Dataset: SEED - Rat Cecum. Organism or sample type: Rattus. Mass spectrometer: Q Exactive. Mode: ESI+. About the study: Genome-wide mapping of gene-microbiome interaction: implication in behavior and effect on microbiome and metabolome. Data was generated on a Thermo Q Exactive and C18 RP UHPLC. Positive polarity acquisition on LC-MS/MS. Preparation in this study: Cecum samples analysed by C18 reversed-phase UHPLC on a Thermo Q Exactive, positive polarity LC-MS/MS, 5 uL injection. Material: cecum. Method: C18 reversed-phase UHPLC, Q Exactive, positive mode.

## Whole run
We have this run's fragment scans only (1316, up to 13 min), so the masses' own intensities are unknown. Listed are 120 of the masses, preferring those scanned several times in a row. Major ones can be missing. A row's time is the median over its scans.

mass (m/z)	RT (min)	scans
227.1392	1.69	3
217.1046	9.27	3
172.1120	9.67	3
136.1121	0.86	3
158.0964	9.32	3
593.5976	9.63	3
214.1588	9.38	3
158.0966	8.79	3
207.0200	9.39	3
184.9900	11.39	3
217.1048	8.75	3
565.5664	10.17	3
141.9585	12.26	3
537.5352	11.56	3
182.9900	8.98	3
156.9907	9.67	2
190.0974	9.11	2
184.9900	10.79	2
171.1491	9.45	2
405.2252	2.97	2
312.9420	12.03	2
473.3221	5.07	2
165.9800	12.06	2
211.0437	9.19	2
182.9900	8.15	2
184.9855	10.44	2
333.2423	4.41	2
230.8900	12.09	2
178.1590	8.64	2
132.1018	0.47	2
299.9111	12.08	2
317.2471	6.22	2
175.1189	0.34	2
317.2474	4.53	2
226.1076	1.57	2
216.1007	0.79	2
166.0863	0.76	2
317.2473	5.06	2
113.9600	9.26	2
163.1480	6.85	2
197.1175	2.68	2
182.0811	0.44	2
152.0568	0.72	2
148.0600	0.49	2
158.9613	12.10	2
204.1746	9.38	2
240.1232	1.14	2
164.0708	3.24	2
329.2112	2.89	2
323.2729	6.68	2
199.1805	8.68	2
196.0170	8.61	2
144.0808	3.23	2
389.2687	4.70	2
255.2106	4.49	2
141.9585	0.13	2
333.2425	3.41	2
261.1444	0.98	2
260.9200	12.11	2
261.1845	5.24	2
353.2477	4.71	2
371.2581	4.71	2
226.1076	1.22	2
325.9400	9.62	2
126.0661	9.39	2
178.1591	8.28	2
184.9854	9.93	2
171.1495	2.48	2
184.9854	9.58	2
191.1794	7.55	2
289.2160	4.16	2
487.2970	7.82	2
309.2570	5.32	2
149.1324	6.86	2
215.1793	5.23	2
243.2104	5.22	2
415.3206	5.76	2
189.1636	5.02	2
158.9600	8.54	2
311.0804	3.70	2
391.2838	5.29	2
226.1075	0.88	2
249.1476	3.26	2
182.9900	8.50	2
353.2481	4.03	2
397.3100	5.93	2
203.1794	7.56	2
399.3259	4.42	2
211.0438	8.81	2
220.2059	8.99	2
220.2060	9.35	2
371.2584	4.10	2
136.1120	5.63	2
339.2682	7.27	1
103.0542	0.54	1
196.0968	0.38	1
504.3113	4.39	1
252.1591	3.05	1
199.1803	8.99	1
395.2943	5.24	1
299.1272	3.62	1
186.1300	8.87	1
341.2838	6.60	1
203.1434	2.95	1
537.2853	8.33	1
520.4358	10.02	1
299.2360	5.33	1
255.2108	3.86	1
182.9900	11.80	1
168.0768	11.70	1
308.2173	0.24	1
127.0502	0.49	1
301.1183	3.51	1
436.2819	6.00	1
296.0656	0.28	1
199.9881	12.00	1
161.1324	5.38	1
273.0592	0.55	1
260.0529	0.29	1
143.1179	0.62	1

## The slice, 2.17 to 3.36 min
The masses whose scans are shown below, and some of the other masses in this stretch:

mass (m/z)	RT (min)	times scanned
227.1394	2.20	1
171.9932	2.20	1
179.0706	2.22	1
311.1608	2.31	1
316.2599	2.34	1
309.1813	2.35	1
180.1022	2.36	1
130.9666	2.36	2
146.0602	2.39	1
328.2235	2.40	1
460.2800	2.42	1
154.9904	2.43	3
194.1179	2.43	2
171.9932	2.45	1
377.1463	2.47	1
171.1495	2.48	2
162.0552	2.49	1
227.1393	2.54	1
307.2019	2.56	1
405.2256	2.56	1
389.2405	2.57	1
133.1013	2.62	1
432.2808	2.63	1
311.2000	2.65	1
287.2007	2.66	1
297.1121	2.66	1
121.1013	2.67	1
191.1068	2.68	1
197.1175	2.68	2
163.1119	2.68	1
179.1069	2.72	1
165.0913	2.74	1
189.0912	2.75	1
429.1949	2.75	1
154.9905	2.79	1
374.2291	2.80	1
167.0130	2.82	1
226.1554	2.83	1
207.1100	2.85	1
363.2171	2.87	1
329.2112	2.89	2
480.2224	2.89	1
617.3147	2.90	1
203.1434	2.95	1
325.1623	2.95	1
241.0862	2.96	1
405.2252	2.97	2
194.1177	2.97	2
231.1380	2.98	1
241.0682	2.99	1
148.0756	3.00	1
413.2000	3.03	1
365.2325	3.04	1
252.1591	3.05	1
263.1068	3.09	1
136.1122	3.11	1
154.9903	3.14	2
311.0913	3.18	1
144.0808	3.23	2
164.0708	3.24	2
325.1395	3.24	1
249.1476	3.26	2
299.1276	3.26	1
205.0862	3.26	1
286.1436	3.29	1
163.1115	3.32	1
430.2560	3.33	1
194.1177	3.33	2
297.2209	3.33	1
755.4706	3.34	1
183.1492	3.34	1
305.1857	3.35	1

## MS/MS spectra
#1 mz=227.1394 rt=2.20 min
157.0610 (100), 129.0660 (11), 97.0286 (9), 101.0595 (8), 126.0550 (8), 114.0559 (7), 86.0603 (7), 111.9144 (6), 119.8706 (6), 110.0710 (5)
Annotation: [M+H]+ of C11H18N2O3; best candidate, uncertain: pentobarbital, CCCC(C)C1(CC)C(=O)NC(=O)NC1=O.
Peaks:
157.0610: C6H9N2O3+ (C5H10 lost)
129.0660: C5H9N2O2+ (C6H10O lost)
126.0550: C6H8NO2+ (C5H11NO lost)
114.0559: C5H8NO2+ (C6H11NO lost)
101.0595: C5H9O2+ (C6H10N2O lost)
97.0286: C5H5O2+ (C6H14N2O lost)
86.0603: C4H8NO+ (C7H11NO2 lost)
Structure candidates for C11H18N2O3 [M+H]+, most likely first:
pentobarbital, CCCC(C)C1(CC)C(=O)NC(=O)NC1=O (0.61)
Amobarbital, CCC1(CCC(C)C)C(=O)N=C(O)NC1=O (0.14)
5-ethyl-5-pentan-3-yl-1,3-diazinane-2,4,6-trione, CCC(CC)C1(CC)C(=O)NC(=O)NC1=O (0.08)
none of these (0.17)

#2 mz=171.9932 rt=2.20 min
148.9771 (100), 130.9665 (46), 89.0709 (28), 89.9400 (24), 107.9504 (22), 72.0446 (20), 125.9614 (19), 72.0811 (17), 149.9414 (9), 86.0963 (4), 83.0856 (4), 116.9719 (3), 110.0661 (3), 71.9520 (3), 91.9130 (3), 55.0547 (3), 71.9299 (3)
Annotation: Likely inorganic or metal-containing ion.

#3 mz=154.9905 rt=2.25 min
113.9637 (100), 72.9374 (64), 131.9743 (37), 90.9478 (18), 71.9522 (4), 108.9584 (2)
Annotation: Likely inorganic or metal-containing ion.

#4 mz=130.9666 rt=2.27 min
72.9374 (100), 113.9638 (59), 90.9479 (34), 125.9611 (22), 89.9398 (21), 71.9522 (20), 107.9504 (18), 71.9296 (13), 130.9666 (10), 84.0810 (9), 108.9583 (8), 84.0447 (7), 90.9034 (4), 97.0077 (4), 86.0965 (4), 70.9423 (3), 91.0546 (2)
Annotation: Likely inorganic or metal-containing ion.

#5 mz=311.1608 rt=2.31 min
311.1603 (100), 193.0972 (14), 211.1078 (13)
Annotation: Best ion formula, uncertain: C15H23N2O5+. This scan alone may not settle the call.
Peaks:
311.1603: C15H23N2O5+ precursor
211.1078: C10H15N2O3+ (C5H8O2 lost)
193.0972: C10H13N2O2+ (C5H10O3 lost)

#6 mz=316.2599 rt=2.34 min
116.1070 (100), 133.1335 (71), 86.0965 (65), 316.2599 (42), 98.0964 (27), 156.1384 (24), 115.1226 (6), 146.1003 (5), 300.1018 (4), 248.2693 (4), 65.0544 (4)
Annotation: Candidate ion formulas, none certain: C16H34N3O3+, score 0.14. Low-mass fragments fit 156.1384 C9H18NO+, 133.1335 C6H17N2O+, 116.1070 C6H14NO+, 115.1226 C6H15N2+, 98.0964 C6H12N+, 86.0965 C5H12N+.

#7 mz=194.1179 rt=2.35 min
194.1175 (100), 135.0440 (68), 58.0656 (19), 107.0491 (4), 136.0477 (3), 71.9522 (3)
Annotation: [M]+ of C11H16NO2; best candidate, uncertain: (4-carboxyphenyl)methyl-trimethylazanium, C[N+](C)(C)Cc1ccc(C(=O)O)cc1.
Peaks:
194.1175: C11H16NO2+ precursor
135.0440: C8H7O2+ (C3H9N lost)
107.0491: C7H7O+ (C4H9NO lost)
58.0656: C3H8N+ (C8H8O2 lost)
Structure candidates for C11H16NO2 [M]+, most likely first:
(4-carboxyphenyl)methyl-trimethylazanium, C[N+](C)(C)Cc1ccc(C(=O)O)cc1 (0.58)
(3-carboxyphenyl)methyl-trimethylazanium, C[N+](C)(C)Cc1cccc(C(=O)O)c1 (0.06)
none of these (0.36)

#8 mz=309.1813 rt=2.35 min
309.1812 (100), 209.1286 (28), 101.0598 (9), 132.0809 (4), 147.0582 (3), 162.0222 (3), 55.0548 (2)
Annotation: Best ion formula, uncertain: C16H25N2O4+. This scan alone may not settle the call.
Peaks:
309.1812: C16H25N2O4+ precursor
209.1286: C11H17N2O2+ (C5H8O2 lost)
132.0809: C9H10N+ (C7H15NO4 lost)
101.0598: C5H9O2+
55.0548: C4H7+

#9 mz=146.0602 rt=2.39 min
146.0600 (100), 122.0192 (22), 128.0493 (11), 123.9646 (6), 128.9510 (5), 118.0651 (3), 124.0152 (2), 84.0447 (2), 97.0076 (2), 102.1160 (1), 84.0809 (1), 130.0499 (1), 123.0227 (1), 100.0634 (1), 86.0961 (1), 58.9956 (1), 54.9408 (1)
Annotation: The ion is C9H8NO+.

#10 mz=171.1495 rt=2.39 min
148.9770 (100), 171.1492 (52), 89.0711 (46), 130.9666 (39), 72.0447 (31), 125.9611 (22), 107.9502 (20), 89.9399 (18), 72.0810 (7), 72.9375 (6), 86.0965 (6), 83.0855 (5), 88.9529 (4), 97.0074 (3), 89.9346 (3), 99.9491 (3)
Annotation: Best ion formula, uncertain: C9H19N2O+. Much of the strong signal is not assigned to this ion.

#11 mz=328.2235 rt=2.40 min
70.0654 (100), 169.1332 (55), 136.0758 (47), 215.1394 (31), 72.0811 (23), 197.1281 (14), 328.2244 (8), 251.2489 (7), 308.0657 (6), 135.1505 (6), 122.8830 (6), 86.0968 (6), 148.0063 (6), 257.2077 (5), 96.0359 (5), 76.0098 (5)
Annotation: [M+H]+ of C16H29N3O4; a weak lead is Ile-Pro-Val, CCC(C)C(N)C(=O)N1CCCC1C(=O)NC(C(=O)O)C(C)C or something close to it.
Peaks:
328.2244: C16H30N3O4+ precursor
215.1394: C10H19N2O3+ (C6H11NO lost)
197.1281: C10H17N2O2+ (C6H13NO2 lost)
169.1332: C9H17N2O+ (C7H13NO3 lost)
136.0758: C8H10NO+ (C8H20N2O3 lost)
86.0968: C5H12N+
72.0811: C4H10N+
70.0654: C4H8N+

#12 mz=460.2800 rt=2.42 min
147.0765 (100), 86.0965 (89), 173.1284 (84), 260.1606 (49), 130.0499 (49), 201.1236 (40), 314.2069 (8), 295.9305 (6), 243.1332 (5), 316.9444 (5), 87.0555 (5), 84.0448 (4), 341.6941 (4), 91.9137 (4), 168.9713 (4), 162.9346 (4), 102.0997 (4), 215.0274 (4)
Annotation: Candidate ion formulas, none certain: C25H38N3O5+, score 0.51. Top candidate: [M+H]+ of C25H37N3O5. If C25H38N3O5+: assigned ions: 314.2069 C15H28N3O4+, 260.1606 C11H22N3O4+, 243.1332 C11H19N2O4+, 201.1236 C9H17N2O3+, 173.1284 C8H17N2O2+, 147.0765 C5H11N2O3+, 130.0499 C5H8NO3+, 87.0555 C3H7N2O+, 86.0965 C5H12N+, 84.0448 C4H6NO+.

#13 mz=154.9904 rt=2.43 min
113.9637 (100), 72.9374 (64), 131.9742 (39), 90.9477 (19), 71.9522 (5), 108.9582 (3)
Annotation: Likely inorganic or metal-containing ion.

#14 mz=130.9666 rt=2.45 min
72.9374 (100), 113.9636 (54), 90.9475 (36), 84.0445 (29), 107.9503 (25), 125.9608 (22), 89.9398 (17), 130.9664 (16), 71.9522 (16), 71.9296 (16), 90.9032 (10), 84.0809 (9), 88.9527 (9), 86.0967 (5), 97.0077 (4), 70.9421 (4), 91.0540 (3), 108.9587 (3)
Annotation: Likely inorganic or metal-containing ion.

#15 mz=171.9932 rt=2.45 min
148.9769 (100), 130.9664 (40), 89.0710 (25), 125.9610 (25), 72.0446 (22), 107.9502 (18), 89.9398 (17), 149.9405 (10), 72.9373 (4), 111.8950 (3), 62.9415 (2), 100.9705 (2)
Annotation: Likely inorganic or metal-containing ion.

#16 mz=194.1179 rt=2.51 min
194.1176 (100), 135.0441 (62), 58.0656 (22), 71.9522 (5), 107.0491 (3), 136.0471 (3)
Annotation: [M]+ of C11H16NO2; best candidate, uncertain: (4-carboxyphenyl)methyl-trimethylazanium, C[N+](C)(C)Cc1ccc(C(=O)O)cc1.
Peaks:
194.1176: C11H16NO2+ precursor
135.0441: C8H7O2+ (C3H9N lost)
107.0491: C7H7O+ (C4H9NO lost)
58.0656: C3H8N+ (C8H8O2 lost)
Structure candidates for C11H16NO2 [M]+, most likely first:
(4-carboxyphenyl)methyl-trimethylazanium, C[N+](C)(C)Cc1ccc(C(=O)O)cc1 (0.58)
(3-carboxyphenyl)methyl-trimethylazanium, C[N+](C)(C)Cc1cccc(C(=O)O)c1 (0.06)
none of these (0.36)

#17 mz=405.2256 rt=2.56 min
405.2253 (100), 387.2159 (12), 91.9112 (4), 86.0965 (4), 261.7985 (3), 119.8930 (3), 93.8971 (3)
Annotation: Mass differences fit H2O to 387.2159. Low-mass fragments fit 86.0965 C5H12N+.

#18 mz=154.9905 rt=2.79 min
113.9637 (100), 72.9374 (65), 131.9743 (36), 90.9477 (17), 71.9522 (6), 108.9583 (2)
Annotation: Likely inorganic or metal-containing ion.

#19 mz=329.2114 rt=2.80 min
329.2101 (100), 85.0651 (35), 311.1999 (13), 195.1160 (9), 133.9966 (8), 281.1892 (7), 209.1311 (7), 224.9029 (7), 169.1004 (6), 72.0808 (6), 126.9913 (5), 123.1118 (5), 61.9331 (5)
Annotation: Likely formula C21H28O3 ([M+H]+, ion C21H29O3+).
Peaks:
329.2101: C21H29O3+ precursor
311.1999: C21H27O2+ (H2O lost)
281.1892: C20H25O+ (CH4O2 lost)
195.1160: C15H15+ (C6H14O3 lost)
169.1004: C13H13+ (C8H16O3 lost)
85.0651: C5H9O+
Structure candidates for C21H28O3 [M+H]+, most likely first:
11-Ketoprogesterone, CC(=O)C1CCC2C3CCC4=CC(=O)CCC4(C)C3C(=O)CC12C (0.32)
CC(=O)C1CCC2C3CC4OCC5(CCC(=O)C=C45)C3CCC12C (0.07)
CC(=O)C1CCC2C3C(=O)CC4=CC(=O)CCC4(C)C3CCC12C (0.06)
none of these (0.55)

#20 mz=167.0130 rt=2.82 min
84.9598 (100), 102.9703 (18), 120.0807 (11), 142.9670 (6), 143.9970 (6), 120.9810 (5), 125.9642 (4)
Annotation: Likely calcium adduct ion: CaC5H7N2O2+.

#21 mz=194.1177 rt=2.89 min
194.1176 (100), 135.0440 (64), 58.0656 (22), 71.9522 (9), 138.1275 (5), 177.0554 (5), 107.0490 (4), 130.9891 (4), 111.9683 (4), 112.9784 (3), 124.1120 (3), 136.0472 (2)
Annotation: Likely formula C11H16NO2 ([M]+, ion C11H16NO2+).
Peaks:
194.1176: C11H16NO2+ precursor
138.1275: C9H16N+ (C2O2 lost)
135.0440: C8H7O2+ (C3H9N lost)
124.1120: C8H14N+ (C3H2O2 lost)
107.0490: C7H7O+ (C4H9NO lost)
58.0656: C3H8N+ (C8H8O2 lost)
Structure candidates for C11H16NO2 [M]+, most likely first:
(4-carboxyphenyl)methyl-trimethylazanium, C[N+](C)(C)Cc1ccc(C(=O)O)cc1 (0.48)
(3-carboxyphenyl)methyl-trimethylazanium, C[N+](C)(C)Cc1cccc(C(=O)O)c1 (0.03)
none of these (0.49)

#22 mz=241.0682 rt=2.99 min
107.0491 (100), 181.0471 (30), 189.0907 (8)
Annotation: Best ion formula, uncertain: C9H14NaO6+.
Peaks:
181.0471: C7H10NaO4+ (C2H4O2 lost)
107.0491: C7H7O+
Structure candidates for C9H14O6 [M+Na]+, most likely first:
triacetin, CC(=O)OCC(COC(C)=O)OC(C)=O (0.32)
none of these (0.68)

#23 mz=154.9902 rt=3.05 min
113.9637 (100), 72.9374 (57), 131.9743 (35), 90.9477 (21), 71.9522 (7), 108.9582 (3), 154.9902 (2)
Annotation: Likely inorganic or metal-containing ion.

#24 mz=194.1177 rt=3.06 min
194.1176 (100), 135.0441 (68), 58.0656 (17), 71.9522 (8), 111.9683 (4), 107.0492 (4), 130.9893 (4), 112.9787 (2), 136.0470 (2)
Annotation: [M]+ of C11H16NO2; best candidate, uncertain: (4-carboxyphenyl)methyl-trimethylazanium, C[N+](C)(C)Cc1ccc(C(=O)O)cc1.
Peaks:
194.1176: C11H16NO2+ precursor
135.0441: C8H7O2+ (C3H9N lost)
107.0492: C7H7O+ (C4H9NO lost)
58.0656: C3H8N+ (C8H8O2 lost)
Structure candidates for C11H16NO2 [M]+, most likely first:
(4-carboxyphenyl)methyl-trimethylazanium, C[N+](C)(C)Cc1ccc(C(=O)O)cc1 (0.57)
(3-carboxyphenyl)methyl-trimethylazanium, C[N+](C)(C)Cc1cccc(C(=O)O)c1 (0.06)
none of these (0.37)

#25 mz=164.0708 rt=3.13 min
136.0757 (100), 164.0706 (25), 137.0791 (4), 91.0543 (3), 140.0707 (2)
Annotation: Best ion formula, uncertain: C9H10NO2+. This scan alone may not settle the call.
Peaks:
164.0706: C9H10NO2+ precursor
136.0757: C8H10NO+ (CO lost)

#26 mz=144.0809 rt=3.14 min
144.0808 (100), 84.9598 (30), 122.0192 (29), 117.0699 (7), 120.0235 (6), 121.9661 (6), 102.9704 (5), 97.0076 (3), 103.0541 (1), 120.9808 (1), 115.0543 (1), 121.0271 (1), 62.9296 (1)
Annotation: The ion is C10H10N+. This ion alone may not settle the call.

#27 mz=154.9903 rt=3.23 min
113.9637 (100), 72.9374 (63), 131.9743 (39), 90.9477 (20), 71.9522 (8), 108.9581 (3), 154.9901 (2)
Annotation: Likely inorganic or metal-containing ion.

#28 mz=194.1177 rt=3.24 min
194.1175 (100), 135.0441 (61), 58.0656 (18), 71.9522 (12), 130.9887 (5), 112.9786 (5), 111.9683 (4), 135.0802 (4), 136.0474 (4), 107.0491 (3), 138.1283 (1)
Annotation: Likely formula C11H16NO2 ([M]+, ion C11H16NO2+).
Peaks:
194.1175: C11H16NO2+ precursor
135.0802: C9H11O+ (C2H5NO lost)
135.0441: C8H7O2+ (C3H9N lost)
107.0491: C7H7O+ (C4H9NO lost)
58.0656: C3H8N+ (C8H8O2 lost)
Structure candidates for C11H16NO2 [M]+, most likely first:
(4-carboxyphenyl)methyl-trimethylazanium, C[N+](C)(C)Cc1ccc(C(=O)O)cc1 (0.48)
(3-carboxyphenyl)methyl-trimethylazanium, C[N+](C)(C)Cc1cccc(C(=O)O)c1 (0.03)
none of these (0.49)

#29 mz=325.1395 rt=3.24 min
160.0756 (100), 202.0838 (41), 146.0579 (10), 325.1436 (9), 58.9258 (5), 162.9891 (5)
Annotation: Candidate ion formulas, none certain: C15H21N2O6+, score 0.67. Top candidate: [M+H]+ of C15H20N2O6.

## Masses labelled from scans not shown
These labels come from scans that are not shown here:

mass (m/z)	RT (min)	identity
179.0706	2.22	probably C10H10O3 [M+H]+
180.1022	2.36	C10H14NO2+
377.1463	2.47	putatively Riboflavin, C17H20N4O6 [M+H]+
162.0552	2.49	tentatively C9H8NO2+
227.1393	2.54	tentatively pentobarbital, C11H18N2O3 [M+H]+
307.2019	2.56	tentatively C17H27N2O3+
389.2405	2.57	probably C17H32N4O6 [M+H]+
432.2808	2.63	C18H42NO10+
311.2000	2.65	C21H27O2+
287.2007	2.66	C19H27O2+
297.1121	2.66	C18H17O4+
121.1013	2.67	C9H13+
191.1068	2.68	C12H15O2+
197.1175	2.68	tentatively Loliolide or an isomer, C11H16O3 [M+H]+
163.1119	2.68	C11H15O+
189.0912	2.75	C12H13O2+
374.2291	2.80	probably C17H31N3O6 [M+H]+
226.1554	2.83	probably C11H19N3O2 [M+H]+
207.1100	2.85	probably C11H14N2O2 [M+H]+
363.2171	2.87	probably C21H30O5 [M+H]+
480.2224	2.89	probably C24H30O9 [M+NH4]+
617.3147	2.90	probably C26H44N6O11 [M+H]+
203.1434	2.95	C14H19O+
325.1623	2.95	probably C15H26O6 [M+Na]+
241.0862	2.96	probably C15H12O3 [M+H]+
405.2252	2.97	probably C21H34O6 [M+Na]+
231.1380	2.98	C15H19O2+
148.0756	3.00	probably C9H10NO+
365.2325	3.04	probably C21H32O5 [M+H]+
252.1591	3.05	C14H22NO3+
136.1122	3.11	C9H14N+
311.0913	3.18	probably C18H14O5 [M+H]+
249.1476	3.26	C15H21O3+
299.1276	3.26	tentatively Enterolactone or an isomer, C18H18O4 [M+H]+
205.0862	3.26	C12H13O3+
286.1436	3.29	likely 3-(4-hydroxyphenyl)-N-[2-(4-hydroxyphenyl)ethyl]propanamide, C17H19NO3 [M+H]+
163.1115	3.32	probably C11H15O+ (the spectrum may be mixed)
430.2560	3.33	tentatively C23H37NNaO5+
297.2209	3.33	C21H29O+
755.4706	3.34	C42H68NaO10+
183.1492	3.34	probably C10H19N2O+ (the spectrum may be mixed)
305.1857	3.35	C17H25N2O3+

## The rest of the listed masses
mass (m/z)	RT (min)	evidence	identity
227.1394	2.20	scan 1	tentatively pentobarbital, C11H18N2O3 [M+H]+
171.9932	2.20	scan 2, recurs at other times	probably an inorganic or metal-containing ion (perhaps background, or a peak's tail)
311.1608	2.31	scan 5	tentatively C15H23N2O5+
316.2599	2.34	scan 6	unassigned
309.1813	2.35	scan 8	tentatively C16H25N2O4+
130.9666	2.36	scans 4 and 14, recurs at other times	probably an inorganic or metal-containing ion (perhaps background, or a peak's tail)
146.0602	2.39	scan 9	probably C9H8NO+
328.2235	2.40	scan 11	tentatively Ile-Pro-Val or an isomer, C16H29N3O4 [M+H]+
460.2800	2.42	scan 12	unassigned
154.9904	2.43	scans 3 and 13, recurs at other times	probably an inorganic or metal-containing ion (perhaps background, or a peak's tail)
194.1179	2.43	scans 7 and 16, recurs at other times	tentatively (4-carboxyphenyl)methyl-trimethylazanium, C11H16NO2 [M]+, usually a lab contaminant (perhaps background, or a peak's tail)
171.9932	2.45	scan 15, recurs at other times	probably an inorganic or metal-containing ion (perhaps background, or a peak's tail)
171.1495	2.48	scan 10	tentatively C9H19N2O+ (the spectrum may be mixed)
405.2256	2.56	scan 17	unassigned
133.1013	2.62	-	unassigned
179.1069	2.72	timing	probably [M+H-H2O]+ of the molecule that gives 197.1175 (tentatively Loliolide or an isomer)
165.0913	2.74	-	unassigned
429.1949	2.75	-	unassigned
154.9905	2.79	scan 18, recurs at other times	probably an inorganic or metal-containing ion (perhaps background, or a peak's tail)
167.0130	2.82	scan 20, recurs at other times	probably a calcium adduct ion (perhaps background, or a peak's tail)
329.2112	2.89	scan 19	probably C21H28O3 [M+H]+
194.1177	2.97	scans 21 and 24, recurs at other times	tentatively (4-carboxyphenyl)methyl-trimethylazanium, C11H16NO2 [M]+, usually a lab contaminant (perhaps background, or a peak's tail)
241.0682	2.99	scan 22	tentatively C9H14NaO6+
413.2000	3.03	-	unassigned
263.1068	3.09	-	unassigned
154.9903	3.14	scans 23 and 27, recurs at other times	probably an inorganic or metal-containing ion (perhaps background, or a peak's tail)
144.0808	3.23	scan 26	probably C10H10N+
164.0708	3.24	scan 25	tentatively C9H10NO2+
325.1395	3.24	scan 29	unassigned
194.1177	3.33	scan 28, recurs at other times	probably C11H16NO2 [M]+ (perhaps background, or a peak's tail)

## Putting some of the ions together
- At 2.68 min, 2 masses probably come from one molecule, tentatively Loliolide or an isomer (C11H16O3): 197.1175 [M+H]+ and 179.1069 [M+H-H2O]+.